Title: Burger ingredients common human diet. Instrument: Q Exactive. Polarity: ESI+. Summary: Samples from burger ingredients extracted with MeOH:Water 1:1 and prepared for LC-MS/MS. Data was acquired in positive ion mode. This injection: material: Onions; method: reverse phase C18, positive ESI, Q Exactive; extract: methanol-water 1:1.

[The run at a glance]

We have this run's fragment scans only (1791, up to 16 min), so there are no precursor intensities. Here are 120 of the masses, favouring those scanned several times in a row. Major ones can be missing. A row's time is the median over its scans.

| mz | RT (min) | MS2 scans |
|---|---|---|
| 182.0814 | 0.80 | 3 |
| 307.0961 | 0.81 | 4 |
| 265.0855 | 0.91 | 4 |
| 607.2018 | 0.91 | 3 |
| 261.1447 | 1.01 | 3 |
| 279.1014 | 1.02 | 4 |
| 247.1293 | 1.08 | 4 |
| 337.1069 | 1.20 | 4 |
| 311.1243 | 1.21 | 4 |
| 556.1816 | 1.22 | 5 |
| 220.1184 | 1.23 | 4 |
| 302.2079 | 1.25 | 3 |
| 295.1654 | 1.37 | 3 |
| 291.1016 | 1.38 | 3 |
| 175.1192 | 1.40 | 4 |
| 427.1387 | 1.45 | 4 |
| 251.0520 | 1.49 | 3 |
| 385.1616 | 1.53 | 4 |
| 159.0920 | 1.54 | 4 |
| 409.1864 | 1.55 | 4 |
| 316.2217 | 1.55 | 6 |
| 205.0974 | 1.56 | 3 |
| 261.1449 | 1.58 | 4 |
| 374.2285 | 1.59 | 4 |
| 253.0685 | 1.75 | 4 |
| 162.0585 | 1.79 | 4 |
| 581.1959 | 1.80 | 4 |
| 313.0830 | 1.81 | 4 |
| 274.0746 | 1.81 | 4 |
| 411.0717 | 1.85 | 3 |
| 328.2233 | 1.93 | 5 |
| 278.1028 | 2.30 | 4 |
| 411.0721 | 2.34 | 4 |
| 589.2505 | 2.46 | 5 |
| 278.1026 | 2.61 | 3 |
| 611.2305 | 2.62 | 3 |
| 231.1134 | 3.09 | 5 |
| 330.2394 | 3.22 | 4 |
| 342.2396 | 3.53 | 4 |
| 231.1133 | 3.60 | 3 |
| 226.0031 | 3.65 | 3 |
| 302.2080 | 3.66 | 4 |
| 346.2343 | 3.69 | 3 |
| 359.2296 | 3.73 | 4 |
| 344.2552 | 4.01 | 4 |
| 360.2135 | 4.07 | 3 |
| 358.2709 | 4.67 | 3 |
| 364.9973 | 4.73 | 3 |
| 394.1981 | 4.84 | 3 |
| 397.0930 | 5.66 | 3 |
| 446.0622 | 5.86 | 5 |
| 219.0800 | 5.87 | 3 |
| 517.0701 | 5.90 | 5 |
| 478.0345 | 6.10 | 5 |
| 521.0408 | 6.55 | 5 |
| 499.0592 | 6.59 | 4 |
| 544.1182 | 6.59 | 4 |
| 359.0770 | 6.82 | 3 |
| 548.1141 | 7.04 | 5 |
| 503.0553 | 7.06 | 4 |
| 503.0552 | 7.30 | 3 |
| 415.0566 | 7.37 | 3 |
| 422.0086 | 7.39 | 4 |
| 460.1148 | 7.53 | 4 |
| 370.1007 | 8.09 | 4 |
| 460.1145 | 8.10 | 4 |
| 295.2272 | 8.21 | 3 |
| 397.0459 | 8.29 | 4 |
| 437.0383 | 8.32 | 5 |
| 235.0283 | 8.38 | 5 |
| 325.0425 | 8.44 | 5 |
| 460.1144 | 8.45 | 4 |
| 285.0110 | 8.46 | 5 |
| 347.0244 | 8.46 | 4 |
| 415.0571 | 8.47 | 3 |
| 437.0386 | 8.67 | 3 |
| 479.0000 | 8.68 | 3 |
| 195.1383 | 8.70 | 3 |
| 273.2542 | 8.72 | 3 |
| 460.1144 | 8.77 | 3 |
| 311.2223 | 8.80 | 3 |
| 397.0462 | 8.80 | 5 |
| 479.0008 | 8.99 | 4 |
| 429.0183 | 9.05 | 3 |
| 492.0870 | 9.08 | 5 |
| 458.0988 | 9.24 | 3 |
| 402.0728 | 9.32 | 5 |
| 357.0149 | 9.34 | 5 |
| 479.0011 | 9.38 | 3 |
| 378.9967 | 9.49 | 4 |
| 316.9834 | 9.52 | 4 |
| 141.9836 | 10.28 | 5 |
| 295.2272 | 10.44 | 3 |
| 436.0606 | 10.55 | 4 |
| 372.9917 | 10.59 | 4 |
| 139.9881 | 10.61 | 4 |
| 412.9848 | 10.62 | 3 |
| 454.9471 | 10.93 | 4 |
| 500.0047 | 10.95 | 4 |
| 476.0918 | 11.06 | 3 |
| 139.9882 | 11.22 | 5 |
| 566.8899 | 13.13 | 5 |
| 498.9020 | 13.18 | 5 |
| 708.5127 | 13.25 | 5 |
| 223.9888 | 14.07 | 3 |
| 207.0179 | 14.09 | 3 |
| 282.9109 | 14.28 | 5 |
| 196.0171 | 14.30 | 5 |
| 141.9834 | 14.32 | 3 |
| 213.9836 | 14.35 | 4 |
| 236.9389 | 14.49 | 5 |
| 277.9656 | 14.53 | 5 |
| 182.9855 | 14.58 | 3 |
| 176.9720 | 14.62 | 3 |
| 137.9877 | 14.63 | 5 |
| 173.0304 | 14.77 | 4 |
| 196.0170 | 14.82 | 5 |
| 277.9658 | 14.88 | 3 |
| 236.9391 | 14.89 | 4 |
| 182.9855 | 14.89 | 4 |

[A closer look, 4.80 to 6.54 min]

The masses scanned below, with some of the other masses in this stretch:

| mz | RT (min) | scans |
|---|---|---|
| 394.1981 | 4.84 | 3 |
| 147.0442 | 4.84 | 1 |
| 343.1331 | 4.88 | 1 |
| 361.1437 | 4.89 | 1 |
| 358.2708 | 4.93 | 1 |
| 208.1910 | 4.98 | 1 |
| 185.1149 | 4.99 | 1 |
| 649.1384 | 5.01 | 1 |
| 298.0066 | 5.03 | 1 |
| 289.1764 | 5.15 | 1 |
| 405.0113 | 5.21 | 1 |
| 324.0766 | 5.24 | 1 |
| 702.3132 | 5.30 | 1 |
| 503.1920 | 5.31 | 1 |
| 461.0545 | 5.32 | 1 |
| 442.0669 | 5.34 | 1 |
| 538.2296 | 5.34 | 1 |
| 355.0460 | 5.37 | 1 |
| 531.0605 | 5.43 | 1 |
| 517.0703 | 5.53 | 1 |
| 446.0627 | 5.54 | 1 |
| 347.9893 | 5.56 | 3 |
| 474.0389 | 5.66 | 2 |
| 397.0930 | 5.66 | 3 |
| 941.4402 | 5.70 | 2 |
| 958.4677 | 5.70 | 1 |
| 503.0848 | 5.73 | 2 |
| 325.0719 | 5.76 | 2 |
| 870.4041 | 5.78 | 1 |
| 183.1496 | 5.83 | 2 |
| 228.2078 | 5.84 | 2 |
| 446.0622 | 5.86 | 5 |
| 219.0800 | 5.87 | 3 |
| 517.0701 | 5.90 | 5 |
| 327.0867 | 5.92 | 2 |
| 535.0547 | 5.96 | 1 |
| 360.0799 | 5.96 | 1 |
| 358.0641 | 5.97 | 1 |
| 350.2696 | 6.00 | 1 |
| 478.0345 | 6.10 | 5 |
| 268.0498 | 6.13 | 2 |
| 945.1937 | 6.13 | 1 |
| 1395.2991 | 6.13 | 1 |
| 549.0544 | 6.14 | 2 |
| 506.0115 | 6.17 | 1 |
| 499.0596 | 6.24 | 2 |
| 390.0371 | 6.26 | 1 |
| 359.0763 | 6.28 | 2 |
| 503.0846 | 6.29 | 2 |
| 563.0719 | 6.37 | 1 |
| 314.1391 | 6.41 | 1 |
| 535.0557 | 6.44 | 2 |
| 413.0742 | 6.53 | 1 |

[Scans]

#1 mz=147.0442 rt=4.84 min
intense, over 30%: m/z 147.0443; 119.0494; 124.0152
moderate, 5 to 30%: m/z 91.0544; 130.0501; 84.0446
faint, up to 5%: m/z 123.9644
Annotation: The ion is C9H7O2+.
Peak formulas, by exact mass:
  147.0443: precursor
  119.0494: C8H7O+ loss of CO
  91.0544: C7H7+ loss of C2O2

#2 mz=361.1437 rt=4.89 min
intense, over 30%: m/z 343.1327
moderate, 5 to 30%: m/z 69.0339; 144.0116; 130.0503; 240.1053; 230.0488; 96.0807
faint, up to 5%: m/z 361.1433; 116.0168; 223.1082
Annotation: C15H25N2O6S+; most likely C15H24N2O6S as [M+H]+. No structure assigned. Class: Carboxylic acids and derivatives.
Peak formulas, by exact mass:
  361.1433: precursor
  343.1327: C15H23N2O5S+ loss of H2O
  240.1053: C12H18NO2S+
  230.0488: C9H12NO4S+
  223.1082: C11H15N2O3+
  144.0116: C5H6NO2S+
  130.0503: C5H8NO3+
  116.0168: C4H6NOS+
  96.0807: C6H10N+
  69.0339: C4H5O+

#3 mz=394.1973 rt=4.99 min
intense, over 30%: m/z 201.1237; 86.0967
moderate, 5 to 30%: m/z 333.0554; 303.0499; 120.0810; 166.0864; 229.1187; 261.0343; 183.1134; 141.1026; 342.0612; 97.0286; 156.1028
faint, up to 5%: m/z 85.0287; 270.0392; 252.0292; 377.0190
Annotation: C19H28N3O6+; most likely C19H27N3O6 as [M+H]+. No structure assigned. Class: Polypeptides.
Peak formulas, by exact mass:
  229.1187: C10H17N2O4+
  201.1237: C9H17N2O3+
  183.1134: C9H15N2O2+
  166.0864: C9H12NO2+
  156.1028: C8H14NO2+
  141.1026: C7H13N2O+
  120.0810: C8H10N+
  97.0286: C5H5O2+
  86.0967: C5H12N+
  85.0287: C4H5O2+
Candidates for C19H27N3O6 [M+H]+, with the chance of each:
  Asp-Ile-Phe, CCC(C)C(NC(=O)C(N)CC(=O)O)C(=O)NC(Cc1ccccc1)C(=O)O: 52%
  Asp-Leu-Phe, CC(C)CC(NC(=O)C(N)CC(=O)O)C(=O)NC(Cc1ccccc1)C(=O)O: 7%
  not listed: 41%

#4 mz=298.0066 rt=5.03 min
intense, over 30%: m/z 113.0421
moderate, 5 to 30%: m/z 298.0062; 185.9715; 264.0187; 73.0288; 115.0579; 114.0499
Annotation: Neutral losses: H2S to 264.0187. Fragments with one fitting formula: 73.0288 C3H5O2+. No confident formula. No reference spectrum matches.

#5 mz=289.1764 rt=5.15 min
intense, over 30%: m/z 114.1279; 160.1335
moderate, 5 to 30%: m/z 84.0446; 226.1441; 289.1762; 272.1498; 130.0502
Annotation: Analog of gamma-Glutamylleucine (CC(C)CC(NC(=O)CCC(N)C(=O)O)C(=O)O); mass difference +28.0313, +C2H4. Likely C13H24N2O5, observed as [M+H]+.
Peak formulas, by exact mass:
  289.1762: precursor
  272.1498: C13H22NO5+ loss of NH3
  226.1441: C12H20NO3+ loss of CH5NO2
  160.1335: C8H18NO2+
  130.0502: C5H8NO3+
  114.1279: C7H16N+
  84.0446: C4H6NO+

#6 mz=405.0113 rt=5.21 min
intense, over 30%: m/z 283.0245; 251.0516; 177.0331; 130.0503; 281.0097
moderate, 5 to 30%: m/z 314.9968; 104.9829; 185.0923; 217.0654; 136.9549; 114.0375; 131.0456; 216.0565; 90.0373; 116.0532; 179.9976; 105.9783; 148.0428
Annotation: Fragments with one fitting formula: 130.0503 C5H8NO3+. No confident formula. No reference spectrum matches.

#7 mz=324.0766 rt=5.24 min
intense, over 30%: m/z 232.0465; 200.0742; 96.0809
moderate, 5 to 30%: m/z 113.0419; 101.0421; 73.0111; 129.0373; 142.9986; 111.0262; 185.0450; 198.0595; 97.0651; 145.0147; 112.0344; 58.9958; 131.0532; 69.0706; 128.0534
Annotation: Fragments with one fitting formula: 97.0651 C6H9O+, 96.0809 C6H10N+, 69.0706 C5H9+. No confident formula. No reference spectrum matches.

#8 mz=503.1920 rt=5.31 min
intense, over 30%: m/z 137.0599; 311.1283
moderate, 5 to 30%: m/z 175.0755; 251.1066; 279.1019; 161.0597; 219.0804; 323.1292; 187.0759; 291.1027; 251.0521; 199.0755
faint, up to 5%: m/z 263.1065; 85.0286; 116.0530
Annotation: The ion is C26H31O10+.
Peak formulas, by exact mass:
  323.1292: C20H19O4+
  311.1283: C19H19O4+
  291.1027: C19H15O3+
  279.1019: C18H15O3+
  263.1065: C18H15O2+
  251.1066: C17H15O2+
  219.0804: C16H11O+
  199.0755: C13H11O2+
  187.0759: C12H11O2+
  175.0755: C11H11O2+
  161.0597: C10H9O2+
  137.0599: C8H9O2+
  85.0286: C4H5O2+

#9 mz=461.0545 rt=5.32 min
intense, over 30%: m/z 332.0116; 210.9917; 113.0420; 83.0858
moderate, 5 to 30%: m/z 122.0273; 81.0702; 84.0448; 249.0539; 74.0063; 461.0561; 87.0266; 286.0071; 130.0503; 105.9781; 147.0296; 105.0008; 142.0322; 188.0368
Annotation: Neutral losses: C5H7NO3 to 332.0116. Fragments with one fitting formula: 130.0503 C5H8NO3+, 84.0448 C4H6NO+, 83.0858 C6H11+, 81.0702 C6H9+. Commonly read as 84.0448 (glutamate or glutamine fragment), though other structures fit. No confident formula. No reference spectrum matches.

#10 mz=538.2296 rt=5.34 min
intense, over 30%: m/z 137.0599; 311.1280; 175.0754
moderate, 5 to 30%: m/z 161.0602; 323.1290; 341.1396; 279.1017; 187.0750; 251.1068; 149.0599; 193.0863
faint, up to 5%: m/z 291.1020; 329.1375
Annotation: C26H32O11, seen as [M+NH4]+. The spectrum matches Dehydrodiconiferyl alcohol 4-O-beta-D-glucopyranoside, OC1C(CO)OC(Oc2ccc(C3Oc4c(OC)cc(C=CCO)cc4C3CO)cc2OC)C(O)C1O (MSI level 2). Isomers are not excluded. Class: Phenylpropanoids and polyketides / 2-arylbenzofuran flavonoids.
Peak formulas, by exact mass:
  341.1396: C20H21O5+
  311.1280: C19H19O4+
  291.1020: C19H15O3+
  279.1017: C18H15O3+
  251.1068: C17H15O2+
  193.0863: C11H13O3+
  187.0750: C12H11O2+
  175.0754: C11H11O2+
  161.0602: C10H9O2+
  149.0599: C9H9O2+
  137.0599: C8H9O2+

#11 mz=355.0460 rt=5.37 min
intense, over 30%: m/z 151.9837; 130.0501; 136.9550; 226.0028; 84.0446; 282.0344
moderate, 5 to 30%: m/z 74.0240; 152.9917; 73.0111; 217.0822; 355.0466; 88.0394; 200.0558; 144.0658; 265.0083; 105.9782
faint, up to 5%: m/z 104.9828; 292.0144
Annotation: Neutral losses: C5H7NO3 to 226.0028. Fragments with one fitting formula: 144.0658 C6H10NO3+, 130.0501 C5H8NO3+, 88.0394 C3H6NO2+, 84.0446 C4H6NO+, 74.0240 C2H4NO2+. Commonly read as 84.0446 (glutamate or glutamine fragment), though other structures fit. No confident formula. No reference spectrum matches.

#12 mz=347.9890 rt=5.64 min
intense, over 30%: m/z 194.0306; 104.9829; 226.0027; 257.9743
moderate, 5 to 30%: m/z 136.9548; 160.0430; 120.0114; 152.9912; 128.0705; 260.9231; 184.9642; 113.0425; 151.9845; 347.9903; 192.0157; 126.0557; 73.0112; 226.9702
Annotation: Fragments with one fitting formula: 128.0705 C6H10NO2+, 126.0557 C6H8NO2+. No confident formula. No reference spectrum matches.

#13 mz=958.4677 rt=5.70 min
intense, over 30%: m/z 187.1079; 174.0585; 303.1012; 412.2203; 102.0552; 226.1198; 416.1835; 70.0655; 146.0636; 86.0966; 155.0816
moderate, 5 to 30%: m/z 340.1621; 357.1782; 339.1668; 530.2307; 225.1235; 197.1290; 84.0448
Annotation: Fragments with one fitting formula: 155.0816 C7H11N2O2+, 102.0552 C4H8NO2+, 86.0966 C5H12N+, 84.0448 C4H6NO+, 70.0655 C4H8N+. Commonly read as 86.0966 (leucine or isoleucine immonium), 84.0448 (glutamate or glutamine fragment), 70.0655 (proline immonium), though other structures fit. No confident formula. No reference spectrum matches.

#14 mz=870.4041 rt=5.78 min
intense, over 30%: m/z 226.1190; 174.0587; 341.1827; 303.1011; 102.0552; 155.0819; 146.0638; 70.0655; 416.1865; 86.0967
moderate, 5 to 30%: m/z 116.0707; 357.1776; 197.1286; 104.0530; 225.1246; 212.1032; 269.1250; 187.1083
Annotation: Best ion formula, uncertain: C37H60N9O13S+. Class: Polypeptides.
Peak formulas, by exact mass:
  269.1250: C11H17N4O4+
  187.1083: C8H15N2O3+
  174.0587: C7H12NO2S+
  155.0819: C7H11N2O2+
  146.0638: C6H12NOS+
  116.0707: C5H10NO2+
  104.0530: C4H10NS+
  102.0552: C4H8NO2+
  86.0967: C5H12N+
  70.0655: C4H8N+

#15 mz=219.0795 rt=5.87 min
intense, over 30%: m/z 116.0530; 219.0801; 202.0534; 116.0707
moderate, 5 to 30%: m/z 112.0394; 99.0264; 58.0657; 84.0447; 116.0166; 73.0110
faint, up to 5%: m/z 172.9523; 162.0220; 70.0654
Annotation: C8H15N2O3S+; most likely C8H14N2O3S as [M+H]+. No structure assigned. Class: Carboxylic acids and derivatives.
Peak formulas, by exact mass:
  219.0801: precursor
  202.0534: C8H12NO3S+ loss of NH3
  162.0220: C5H8NO3S+ loss of C3H7N
  116.0707: C5H10NO2+
  116.0530: C5H10NS+
  116.0166: C4H6NOS+
  112.0394: C5H6NO2+
  99.0264: C5H7S+
  84.0447: C4H6NO+
  73.0110: C3H5S+
  70.0654: C4H8N+
  58.0657: C3H8N+
Candidates for C8H14N2O3S [M+H]+, with the chance of each:
  CC1(C)NC(C(=O)NCC(=O)O)CS1 (in silico): 11%
  C=CCSCC(N)C(=O)NCC(=O)O (in silico): 5%
  not listed: 84%

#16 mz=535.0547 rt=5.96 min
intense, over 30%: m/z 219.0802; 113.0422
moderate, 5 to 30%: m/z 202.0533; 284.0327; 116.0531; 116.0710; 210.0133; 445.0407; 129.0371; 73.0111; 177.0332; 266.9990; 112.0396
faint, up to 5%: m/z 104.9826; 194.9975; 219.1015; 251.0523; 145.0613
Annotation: Fragments with one fitting formula: 116.0710 C5H10NO2+, 112.0396 C5H6NO2+. Tentative formulas, best first: C17H20N4O12PS+ 0.17. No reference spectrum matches.

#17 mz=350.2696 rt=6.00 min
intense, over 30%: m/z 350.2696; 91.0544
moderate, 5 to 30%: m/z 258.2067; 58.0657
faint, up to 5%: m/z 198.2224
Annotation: C21H36NO3+; most likely C21H36NO3 as [M]+. No structure assigned.
Peak formulas, by exact mass:
  350.2696: precursor
  258.2067: C14H28NO3+ loss of C7H8
  198.2224: C13H28N+
  91.0544: C7H7+
  58.0657: C3H8N+
Candidates for C21H36NO3 [M]+, with the chance of each:
  C[N+](C)(CCCCCCCCCCC(O)C(=O)O)Cc1ccccc1 (in silico): 22%
  not listed: 78%

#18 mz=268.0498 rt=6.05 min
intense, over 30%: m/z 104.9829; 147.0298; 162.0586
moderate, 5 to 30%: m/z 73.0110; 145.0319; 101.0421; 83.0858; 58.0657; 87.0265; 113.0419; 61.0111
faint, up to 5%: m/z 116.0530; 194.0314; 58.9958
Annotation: C9H18NO2S3+; most likely C9H17NO2S3 as [M+H]+. No structure assigned.
Peak formulas, by exact mass:
  194.0314: C6H12NO2S2+ loss of C3H6S
  162.0586: C6H12NO2S+
  147.0298: C6H11S2+
  145.0319: C6H9O2S+
  116.0530: C5H10NS+
  113.0419: C6H9S+
  104.9829: C3H5S2+
  101.0421: C5H9S+
  87.0265: C4H7S+
  83.0858: C6H11+
  73.0110: C3H5S+
  61.0111: C2H5S+
  58.9958: C2H3S+
  58.0657: C3H8N+
Candidates for C9H17NO2S3 [M+H]+, with the chance of each:
  C=CCSSC(CC)SCC(N)C(=O)O (in silico): 17%
  not listed: 83%

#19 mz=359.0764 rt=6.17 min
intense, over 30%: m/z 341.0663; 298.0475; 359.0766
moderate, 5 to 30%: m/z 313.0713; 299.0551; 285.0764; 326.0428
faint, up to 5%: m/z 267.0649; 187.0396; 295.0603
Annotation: C18H15O8+; most likely C18H14O8 as [M+H]+. No structure assigned.
Peak formulas, by exact mass:
  359.0766: precursor
  341.0663: C18H13O7+ loss of H2O
  313.0713: C17H13O6+ loss of CH2O2
  299.0551: C16H11O6+ loss of C2H4O2
  298.0475: C16H10O6+•
  295.0603: C17H11O5+ loss of CH2O2 + H2O
  285.0764: C16H13O5+ loss of C2H2O3
  267.0649: C16H11O4+ loss of C2H4O4
  187.0396: C11H7O3+

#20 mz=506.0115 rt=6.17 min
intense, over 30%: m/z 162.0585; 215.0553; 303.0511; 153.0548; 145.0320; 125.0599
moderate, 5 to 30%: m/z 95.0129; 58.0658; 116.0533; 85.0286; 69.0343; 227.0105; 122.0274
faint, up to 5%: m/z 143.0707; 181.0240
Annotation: Fragments with one fitting formula: 153.0548 C8H9O3+, 125.0599 C7H9O2+, 95.0129 C5H3O2+, 85.0286 C4H5O2+. No confident formula. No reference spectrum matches.

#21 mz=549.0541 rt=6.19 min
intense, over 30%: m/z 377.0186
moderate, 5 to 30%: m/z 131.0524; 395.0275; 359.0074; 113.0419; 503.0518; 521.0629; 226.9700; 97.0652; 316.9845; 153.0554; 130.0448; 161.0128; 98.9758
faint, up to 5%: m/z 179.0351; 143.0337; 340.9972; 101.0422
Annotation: Fragments with one fitting formula: 153.0554 C8H9O3+, 97.0652 C6H9O+. No confident formula. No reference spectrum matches.

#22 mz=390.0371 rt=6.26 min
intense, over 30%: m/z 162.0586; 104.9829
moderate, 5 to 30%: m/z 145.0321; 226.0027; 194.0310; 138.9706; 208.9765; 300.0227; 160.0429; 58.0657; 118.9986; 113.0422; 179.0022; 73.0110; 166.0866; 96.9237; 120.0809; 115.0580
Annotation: Fragments with one fitting formula: 120.0809 C8H10N+, 58.0657 C3H8N+. No confident formula. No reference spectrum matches.

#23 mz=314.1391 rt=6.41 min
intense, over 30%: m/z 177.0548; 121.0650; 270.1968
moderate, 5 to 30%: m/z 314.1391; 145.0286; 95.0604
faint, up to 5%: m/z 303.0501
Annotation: The ion is C18H20NO4+. Class: Phenols.
Peak formulas, by exact mass:
  314.1391: precursor
  177.0548: C10H9O3+
  145.0286: C9H5O2+
  121.0650: C8H9O+

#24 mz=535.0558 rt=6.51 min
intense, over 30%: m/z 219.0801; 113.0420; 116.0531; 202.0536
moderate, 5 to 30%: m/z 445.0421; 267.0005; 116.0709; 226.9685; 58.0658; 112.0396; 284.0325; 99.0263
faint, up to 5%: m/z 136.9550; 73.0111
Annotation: Fragments with one fitting formula: 116.0709 C5H10NO2+, 112.0396 C5H6NO2+, 58.0658 C3H8N+. No confident formula. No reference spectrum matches.

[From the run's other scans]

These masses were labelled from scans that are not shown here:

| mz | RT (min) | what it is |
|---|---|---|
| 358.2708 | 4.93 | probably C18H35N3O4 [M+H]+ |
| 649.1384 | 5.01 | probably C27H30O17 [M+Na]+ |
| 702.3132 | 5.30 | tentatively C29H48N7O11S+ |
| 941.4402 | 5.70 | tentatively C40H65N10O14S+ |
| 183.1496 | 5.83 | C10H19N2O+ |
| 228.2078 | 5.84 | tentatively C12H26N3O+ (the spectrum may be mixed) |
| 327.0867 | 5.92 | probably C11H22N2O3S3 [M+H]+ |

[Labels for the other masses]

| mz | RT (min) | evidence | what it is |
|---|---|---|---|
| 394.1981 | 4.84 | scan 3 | probably C19H27N3O6 [M+H]+ |
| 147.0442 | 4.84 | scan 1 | C9H7O2+ |
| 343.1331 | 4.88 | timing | probably [M+H-H2O]+ of the molecule that gives 361.1437 (C15H24N2O6S) |
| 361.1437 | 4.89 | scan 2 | probably C15H24N2O6S [M+H]+ |
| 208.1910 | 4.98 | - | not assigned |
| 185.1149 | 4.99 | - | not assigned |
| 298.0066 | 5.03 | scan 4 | not assigned |
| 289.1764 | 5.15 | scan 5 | probably C13H24N2O5 [M+H]+ |
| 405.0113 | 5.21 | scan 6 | not assigned |
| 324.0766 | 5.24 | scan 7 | not assigned |
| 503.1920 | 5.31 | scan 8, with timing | probably [M+H-H2O]+ of the molecule that gives 538.2296 (C26H32O11) |
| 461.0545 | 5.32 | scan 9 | not assigned |
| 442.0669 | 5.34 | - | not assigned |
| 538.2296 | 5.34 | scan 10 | putatively Dehydrodiconiferyl alcohol 4-O-beta-D-glucopyranoside or an isomer, C26H32O11 [M+NH4]+ |
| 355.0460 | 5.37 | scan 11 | not assigned |
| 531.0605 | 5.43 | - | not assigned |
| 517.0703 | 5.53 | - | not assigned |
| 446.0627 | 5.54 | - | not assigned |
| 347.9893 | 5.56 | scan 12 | not assigned |
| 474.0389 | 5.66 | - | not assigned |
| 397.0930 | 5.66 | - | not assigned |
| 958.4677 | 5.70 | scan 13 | not assigned |
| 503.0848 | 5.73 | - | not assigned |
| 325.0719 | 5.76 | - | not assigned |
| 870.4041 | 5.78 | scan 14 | tentatively C37H60N9O13S+ |
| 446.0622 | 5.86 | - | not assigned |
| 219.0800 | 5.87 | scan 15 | probably C8H14N2O3S [M+H]+ |
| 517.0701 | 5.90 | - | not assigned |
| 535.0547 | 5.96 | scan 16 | not assigned |
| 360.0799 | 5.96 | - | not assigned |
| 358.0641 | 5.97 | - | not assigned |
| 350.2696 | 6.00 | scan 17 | probably C21H36NO3 [M]+ |
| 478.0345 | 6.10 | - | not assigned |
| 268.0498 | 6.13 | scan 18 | probably C9H17NO2S3 [M+H]+ |
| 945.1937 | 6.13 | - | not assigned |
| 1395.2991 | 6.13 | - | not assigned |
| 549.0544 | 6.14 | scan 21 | not assigned |
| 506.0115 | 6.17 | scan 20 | not assigned |
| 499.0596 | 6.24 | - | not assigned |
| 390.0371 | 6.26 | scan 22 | not assigned |
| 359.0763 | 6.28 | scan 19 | probably C18H14O8 [M+H]+ |
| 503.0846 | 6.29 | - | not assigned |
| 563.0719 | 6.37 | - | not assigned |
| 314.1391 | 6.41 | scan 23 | C18H20NO4+ |
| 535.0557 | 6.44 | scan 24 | not assigned |
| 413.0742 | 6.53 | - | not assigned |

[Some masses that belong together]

- At 4.89 min, 2 masses probably come from one molecule, C15H24N2O6S: 361.1437 [M+H]+ and 343.1331 [M+H-H2O]+.
- At 5.34 min, 2 masses probably come from one molecule, putatively Dehydrodiconiferyl alcohol 4-O-beta-D-glucopyranoside or an isomer (C26H32O11): 538.2296 [M+NH4]+ and 503.1920 [M+H-H2O]+.